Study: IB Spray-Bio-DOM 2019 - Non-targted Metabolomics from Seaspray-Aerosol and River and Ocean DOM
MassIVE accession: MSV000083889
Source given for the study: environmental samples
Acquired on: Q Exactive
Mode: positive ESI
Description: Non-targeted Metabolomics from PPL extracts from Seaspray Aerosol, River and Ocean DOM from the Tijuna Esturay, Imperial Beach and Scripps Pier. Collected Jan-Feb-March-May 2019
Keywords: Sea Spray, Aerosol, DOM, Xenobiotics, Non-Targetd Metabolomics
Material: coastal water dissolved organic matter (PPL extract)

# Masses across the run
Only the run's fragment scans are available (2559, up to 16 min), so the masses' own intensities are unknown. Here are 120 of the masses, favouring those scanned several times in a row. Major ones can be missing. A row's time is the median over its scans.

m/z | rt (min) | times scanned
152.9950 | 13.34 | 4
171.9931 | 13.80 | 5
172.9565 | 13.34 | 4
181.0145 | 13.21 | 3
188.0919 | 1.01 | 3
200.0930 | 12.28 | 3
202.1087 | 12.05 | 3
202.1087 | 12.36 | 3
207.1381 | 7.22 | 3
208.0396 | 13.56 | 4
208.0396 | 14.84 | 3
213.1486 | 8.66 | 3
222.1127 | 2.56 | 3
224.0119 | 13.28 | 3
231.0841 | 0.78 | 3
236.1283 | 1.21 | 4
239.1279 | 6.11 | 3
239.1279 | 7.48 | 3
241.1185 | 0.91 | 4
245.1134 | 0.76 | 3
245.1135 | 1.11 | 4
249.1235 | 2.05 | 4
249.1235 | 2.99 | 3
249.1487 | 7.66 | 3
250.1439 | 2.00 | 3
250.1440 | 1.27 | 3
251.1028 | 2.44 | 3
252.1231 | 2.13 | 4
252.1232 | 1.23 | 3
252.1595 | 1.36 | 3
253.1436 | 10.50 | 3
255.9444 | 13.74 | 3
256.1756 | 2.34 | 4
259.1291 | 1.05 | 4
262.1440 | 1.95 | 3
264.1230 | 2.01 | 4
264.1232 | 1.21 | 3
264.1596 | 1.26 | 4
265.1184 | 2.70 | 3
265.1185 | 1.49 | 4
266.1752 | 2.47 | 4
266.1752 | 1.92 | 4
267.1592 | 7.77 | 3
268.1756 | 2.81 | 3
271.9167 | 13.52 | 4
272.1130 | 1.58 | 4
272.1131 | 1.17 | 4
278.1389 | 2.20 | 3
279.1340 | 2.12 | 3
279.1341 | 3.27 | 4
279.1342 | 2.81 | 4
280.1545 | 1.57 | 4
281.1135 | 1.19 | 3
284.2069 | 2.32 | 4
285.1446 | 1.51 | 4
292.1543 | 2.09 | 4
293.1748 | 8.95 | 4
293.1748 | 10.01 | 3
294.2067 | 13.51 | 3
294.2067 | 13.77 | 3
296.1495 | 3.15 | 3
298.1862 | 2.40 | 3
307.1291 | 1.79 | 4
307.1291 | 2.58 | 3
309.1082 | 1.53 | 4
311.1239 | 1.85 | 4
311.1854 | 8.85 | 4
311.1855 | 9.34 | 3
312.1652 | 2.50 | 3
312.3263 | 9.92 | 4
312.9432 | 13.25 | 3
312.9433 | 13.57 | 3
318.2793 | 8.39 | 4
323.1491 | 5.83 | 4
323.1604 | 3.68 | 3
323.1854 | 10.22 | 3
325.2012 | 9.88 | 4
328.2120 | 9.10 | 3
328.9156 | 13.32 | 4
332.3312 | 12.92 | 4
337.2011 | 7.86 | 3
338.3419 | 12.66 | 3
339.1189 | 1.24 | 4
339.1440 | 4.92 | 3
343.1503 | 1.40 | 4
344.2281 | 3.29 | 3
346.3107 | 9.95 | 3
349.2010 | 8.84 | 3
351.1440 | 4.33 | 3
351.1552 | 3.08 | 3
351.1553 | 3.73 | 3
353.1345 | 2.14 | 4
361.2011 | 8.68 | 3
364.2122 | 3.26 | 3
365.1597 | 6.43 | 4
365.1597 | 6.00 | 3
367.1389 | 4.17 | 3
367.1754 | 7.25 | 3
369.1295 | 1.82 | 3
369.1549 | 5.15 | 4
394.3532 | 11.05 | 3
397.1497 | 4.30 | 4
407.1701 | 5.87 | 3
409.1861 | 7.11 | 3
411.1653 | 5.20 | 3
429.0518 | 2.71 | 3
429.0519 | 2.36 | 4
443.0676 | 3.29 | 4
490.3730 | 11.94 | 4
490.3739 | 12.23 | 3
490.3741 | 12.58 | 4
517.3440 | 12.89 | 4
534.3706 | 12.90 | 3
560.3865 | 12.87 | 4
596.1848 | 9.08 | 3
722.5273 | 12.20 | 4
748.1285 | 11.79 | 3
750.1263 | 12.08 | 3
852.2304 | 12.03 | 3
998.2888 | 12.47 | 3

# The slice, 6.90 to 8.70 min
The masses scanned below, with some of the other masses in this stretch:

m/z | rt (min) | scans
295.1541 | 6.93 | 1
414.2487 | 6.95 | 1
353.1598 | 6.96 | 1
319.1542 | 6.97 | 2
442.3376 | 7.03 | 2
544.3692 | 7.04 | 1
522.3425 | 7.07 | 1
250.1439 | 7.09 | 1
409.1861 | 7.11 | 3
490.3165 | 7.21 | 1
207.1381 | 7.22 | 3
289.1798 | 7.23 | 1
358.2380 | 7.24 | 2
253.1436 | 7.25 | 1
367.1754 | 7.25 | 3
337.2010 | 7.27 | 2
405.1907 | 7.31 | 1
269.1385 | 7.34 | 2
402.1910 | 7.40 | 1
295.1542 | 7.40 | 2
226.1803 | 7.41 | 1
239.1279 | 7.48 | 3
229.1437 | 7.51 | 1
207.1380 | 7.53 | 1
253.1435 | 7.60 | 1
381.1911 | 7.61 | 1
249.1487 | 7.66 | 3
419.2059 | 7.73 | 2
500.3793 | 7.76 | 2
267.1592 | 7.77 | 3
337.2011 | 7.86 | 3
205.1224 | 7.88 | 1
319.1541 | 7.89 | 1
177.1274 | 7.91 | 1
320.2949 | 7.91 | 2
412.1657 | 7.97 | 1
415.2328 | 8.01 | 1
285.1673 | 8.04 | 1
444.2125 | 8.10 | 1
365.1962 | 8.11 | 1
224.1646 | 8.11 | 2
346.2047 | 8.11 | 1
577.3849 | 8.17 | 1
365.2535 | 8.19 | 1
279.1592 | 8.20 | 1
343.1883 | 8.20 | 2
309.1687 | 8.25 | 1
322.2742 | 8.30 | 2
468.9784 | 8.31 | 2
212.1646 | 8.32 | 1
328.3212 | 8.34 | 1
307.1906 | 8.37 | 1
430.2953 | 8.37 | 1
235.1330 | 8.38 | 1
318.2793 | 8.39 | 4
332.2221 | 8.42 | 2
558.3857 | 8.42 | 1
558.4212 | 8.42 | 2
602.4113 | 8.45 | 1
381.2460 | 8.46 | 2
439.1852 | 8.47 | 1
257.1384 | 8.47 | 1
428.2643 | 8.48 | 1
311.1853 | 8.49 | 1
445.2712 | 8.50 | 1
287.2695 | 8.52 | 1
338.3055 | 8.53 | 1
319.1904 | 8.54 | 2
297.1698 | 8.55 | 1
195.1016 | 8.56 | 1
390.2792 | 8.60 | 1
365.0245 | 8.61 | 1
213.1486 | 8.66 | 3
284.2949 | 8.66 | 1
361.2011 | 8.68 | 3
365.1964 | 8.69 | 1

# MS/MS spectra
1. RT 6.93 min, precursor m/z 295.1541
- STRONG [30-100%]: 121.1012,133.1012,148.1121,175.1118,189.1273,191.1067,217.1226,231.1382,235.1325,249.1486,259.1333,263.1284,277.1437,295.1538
Ion C16H23O5+, likely [M+H]+ of C16H22O5; structure open. Confidence 0.96.

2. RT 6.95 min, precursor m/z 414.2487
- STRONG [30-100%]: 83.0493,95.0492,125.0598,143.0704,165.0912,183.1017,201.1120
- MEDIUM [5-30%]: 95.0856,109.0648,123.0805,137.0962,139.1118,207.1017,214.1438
The ion is C21H36NO7+. Confidence 1.00.

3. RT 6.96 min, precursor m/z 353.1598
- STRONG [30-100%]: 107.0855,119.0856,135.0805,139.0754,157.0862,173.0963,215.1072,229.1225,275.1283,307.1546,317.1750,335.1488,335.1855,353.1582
Ion C18H25O7+, likely [M+H]+ of C18H24O7; structure open. This scan alone may not settle the call. Confidence 0.84.

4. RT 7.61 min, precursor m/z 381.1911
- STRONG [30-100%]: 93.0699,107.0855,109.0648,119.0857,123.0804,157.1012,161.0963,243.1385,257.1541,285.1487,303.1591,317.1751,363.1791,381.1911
Ion C20H29O7+, likely [M+H]+ of C20H28O7; structure open. Confidence 0.92.

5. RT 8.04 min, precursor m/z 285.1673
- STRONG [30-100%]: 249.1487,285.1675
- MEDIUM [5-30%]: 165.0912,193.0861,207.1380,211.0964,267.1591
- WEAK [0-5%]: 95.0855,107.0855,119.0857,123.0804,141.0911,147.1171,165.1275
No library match. Formula: undetermined.

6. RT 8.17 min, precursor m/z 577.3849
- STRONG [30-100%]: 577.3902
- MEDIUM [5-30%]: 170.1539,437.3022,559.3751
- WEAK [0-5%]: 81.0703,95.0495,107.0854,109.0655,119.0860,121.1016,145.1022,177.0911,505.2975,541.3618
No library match. Formula: undetermined. Neutral losses: H2O to 559.3751. Fragments with one fitting formula: 170.1539 C10H20NO+, 121.1016 C9H13+, 119.0860 C9H11+, 107.0854 C8H11+, 81.0703 C6H9+.

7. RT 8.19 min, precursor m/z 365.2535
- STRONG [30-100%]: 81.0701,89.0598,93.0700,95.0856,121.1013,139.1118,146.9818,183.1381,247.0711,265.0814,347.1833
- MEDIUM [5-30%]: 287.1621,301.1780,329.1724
Ion C18H37O7+, likely [M+H]+ of C18H36O7; structure open. Confidence 0.82.

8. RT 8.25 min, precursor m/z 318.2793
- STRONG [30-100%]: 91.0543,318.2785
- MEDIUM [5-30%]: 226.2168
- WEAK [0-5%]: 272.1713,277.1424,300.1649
Ion C21H36NO+, likely [M]+ of C21H36NO; structure open. Confidence 0.80. Likely class: Benzene and substituted derivatives.
Structure candidates for C21H36NO [M]+, most likely first:
- CCCCCCC(=O)CCCCC[N+](C)(C)Cc1ccccc1 (in silico), p=0.18
- other, p=0.82

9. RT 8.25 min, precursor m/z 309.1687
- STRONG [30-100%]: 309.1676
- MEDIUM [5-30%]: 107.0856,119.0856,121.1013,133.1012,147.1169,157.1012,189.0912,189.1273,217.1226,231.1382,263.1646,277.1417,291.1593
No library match. Formula: undetermined. Neutral losses: H2O to 291.1593, CH4O to 277.1417, C6H10O5 to 147.1169. Fragments with one fitting formula: 147.1169 C11H15+, 133.1012 C10H13+, 121.1013 C9H13+, 119.0856 C9H11+, 107.0856 C8H11+.

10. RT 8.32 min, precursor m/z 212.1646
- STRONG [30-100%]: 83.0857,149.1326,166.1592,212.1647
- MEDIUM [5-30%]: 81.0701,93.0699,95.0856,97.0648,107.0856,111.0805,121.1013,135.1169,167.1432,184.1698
The ion is C12H22NO2+. Confidence 1.00.

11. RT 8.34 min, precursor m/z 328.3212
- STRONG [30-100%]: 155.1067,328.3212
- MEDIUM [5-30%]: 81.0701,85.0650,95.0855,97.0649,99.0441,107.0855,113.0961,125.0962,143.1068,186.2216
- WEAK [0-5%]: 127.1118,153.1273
The ion is C20H42NO2+. Confidence 0.99.

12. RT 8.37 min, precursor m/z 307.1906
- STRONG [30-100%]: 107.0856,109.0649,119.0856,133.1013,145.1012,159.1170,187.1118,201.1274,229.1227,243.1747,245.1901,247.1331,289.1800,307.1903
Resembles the [M+H]+ spectrum of parthenolide (C=C1C(=O)OC2C1CCC(C)=CCCC1(C)OC21, m/z 249.1485); the precursor differs by +C3H6O. So [M+H]+ of C18H26O4. Treat the relationship as a lead only.

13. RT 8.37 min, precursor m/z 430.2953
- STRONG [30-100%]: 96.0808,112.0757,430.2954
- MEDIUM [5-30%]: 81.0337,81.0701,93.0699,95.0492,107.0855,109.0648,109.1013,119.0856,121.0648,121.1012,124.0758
The ion is C26H40NO4+. Confidence 1.00.

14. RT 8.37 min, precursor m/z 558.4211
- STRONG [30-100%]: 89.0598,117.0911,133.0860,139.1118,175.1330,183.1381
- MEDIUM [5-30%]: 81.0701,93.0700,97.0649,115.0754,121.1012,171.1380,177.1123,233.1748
Ion C27H60NO10+, likely [M+NH4]+ of C27H56O10; structure open. Confidence 0.90. Likely class: Organooxygen compounds.

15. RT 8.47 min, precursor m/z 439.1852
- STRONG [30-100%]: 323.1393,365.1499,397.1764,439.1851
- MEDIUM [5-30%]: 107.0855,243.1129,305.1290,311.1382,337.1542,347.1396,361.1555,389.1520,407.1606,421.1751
Ion C24H27N2O6+, likely [M+H]+ of C24H26N2O6; structure open. Confidence 0.90.

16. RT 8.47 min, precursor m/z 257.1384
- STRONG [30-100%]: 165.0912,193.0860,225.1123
Ion C13H21O5+, likely [M+H]+ of C13H20O5; structure open. Confidence 0.94.

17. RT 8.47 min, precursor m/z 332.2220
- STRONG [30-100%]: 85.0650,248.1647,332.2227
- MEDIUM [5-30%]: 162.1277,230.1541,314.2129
The ion is C20H30NO3+. Confidence 1.00.

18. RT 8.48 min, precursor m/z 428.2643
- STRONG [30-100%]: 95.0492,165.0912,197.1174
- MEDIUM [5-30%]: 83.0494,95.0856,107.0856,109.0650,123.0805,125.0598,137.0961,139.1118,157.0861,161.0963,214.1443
The ion is C22H38NO7+. Confidence 1.00.

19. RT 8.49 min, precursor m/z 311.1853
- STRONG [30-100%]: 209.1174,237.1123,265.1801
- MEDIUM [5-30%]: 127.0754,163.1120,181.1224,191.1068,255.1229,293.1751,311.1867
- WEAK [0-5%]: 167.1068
The ion is C17H27O5+. Confidence 0.94.

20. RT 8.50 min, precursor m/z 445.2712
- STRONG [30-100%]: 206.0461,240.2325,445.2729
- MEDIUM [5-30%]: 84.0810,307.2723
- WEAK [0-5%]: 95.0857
[M+Na]+ of C20H42N2O5S; a weak lead is CCCCCCCCCCCC(=O)NCCC[N+](C)(C)CC(O)CS(=O)(=O)[O-] or something close to it. Confidence 0.69.

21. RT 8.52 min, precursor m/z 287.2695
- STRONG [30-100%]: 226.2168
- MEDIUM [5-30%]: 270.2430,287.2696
Ion C16H35N2O2+, likely [M+H]+ of C16H34N2O2; structure open. Confidence 0.96.
Structure candidates for C16H34N2O2 [M+H]+, most likely first:
- N-[2-(2-hydroxyethylamino)ethyl]dodecanamide, CCCCCCCCCCCC(=O)NCCNCCO, p=0.46
- other, p=0.54

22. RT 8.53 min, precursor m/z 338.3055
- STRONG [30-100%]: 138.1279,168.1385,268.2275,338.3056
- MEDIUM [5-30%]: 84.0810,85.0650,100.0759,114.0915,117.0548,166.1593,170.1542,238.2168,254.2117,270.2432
The ion is C21H40NO2+. Confidence 0.98.

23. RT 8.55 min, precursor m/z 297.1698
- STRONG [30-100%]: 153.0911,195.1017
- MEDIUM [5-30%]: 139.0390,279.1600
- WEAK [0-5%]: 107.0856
The ion is C16H25O5+. Confidence 1.00.

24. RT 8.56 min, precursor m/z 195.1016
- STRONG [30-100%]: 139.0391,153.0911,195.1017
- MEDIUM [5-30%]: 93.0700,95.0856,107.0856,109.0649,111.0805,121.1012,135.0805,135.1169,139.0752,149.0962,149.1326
The ion is C11H15O3+. Confidence 1.00.

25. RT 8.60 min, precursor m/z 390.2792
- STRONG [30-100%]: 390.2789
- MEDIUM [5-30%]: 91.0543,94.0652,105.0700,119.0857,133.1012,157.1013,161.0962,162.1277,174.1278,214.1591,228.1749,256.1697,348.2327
Precursor ion composition C27H36NO+; no structure assigned.

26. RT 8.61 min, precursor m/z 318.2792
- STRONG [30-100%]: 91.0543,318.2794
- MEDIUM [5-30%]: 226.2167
The ion is C21H36NO+. Confidence 1.00. Likely class: Benzene and substituted derivatives.

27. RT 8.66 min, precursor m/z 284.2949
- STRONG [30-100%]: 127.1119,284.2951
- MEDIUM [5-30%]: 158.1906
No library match. Formula candidates: C18H38NO+, score 0.82. Top candidate: [M+H]+ of C18H37NO. Fragments with one fitting formula: 158.1906 C10H24N+, 127.1119 C8H15O+.

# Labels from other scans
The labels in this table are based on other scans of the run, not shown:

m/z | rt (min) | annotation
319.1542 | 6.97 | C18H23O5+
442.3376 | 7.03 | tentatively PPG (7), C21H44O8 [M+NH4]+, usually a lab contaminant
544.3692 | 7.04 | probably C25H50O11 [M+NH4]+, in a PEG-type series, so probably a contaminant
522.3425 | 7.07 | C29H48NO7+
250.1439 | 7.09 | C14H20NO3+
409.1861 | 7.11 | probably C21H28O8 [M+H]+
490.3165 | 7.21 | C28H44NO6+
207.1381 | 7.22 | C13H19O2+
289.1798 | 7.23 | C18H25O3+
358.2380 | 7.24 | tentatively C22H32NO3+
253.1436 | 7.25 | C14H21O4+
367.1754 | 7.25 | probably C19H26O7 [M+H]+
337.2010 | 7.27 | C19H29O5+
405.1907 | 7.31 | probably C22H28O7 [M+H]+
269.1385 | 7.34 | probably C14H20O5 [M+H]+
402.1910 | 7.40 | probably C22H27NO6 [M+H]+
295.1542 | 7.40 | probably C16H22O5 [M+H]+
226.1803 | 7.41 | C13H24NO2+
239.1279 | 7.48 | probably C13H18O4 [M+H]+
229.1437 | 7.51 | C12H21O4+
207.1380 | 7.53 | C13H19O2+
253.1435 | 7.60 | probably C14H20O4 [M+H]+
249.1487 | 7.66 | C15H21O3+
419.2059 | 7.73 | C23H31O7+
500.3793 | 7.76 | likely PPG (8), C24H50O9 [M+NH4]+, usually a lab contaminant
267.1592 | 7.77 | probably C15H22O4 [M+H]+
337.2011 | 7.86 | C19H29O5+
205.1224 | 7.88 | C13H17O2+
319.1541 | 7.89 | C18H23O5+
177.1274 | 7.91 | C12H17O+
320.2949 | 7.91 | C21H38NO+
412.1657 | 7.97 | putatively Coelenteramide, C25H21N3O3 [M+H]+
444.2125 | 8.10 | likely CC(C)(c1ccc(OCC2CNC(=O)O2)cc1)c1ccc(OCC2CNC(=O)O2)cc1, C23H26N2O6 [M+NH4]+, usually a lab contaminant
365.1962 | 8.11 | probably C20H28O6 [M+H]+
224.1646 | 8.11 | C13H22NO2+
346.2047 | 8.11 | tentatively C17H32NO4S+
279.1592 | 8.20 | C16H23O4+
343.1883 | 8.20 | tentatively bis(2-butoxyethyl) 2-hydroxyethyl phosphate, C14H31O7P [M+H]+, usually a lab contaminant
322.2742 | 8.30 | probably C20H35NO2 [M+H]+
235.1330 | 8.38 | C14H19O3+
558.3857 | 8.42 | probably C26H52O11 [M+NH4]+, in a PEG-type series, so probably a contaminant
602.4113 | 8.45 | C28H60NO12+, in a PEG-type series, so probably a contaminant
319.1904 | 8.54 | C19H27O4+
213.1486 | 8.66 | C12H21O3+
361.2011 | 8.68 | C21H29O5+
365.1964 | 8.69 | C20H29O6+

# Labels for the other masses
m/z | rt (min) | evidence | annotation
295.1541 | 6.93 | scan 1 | probably C16H22O5 [M+H]+
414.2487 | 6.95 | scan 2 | C21H36NO7+
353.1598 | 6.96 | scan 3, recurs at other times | probably C18H24O7 [M+H]+ (perhaps background, or a peak's tail)
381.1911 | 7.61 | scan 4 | probably C20H28O7 [M+H]+
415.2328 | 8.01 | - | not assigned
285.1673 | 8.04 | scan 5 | not assigned
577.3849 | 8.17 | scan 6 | not assigned
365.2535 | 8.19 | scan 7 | probably C18H36O7 [M+H]+
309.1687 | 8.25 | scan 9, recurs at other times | not assigned (perhaps background, or a peak's tail)
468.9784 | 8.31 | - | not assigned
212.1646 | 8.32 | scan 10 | C12H22NO2+
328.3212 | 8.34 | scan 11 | C20H42NO2+
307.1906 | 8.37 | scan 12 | probably C18H26O4 [M+H]+
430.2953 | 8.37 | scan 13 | C26H40NO4+
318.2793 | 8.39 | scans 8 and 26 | probably C21H36NO [M]+
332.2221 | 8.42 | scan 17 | C20H30NO3+
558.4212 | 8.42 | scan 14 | probably C27H56O10 [M+NH4]+
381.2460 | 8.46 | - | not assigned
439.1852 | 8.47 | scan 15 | probably C24H26N2O6 [M+H]+
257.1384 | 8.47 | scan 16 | probably C13H20O5 [M+H]+
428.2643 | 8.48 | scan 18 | C22H38NO7+
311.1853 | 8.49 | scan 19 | C17H27O5+
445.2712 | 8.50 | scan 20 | tentatively CCCCCCCCCCCC(=O)NCCC[N+](C)(C)CC(O)CS(=O)(=O)[O-] or an isomer, C20H42N2O5S [M+Na]+, usually a lab contaminant
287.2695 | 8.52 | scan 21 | probably C16H34N2O2 [M+H]+
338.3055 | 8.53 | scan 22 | C21H40NO2+
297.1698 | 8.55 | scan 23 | C16H25O5+
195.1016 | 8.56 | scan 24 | C11H15O3+
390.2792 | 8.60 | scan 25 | C27H36NO+
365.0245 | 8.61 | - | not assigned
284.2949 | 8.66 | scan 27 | not assigned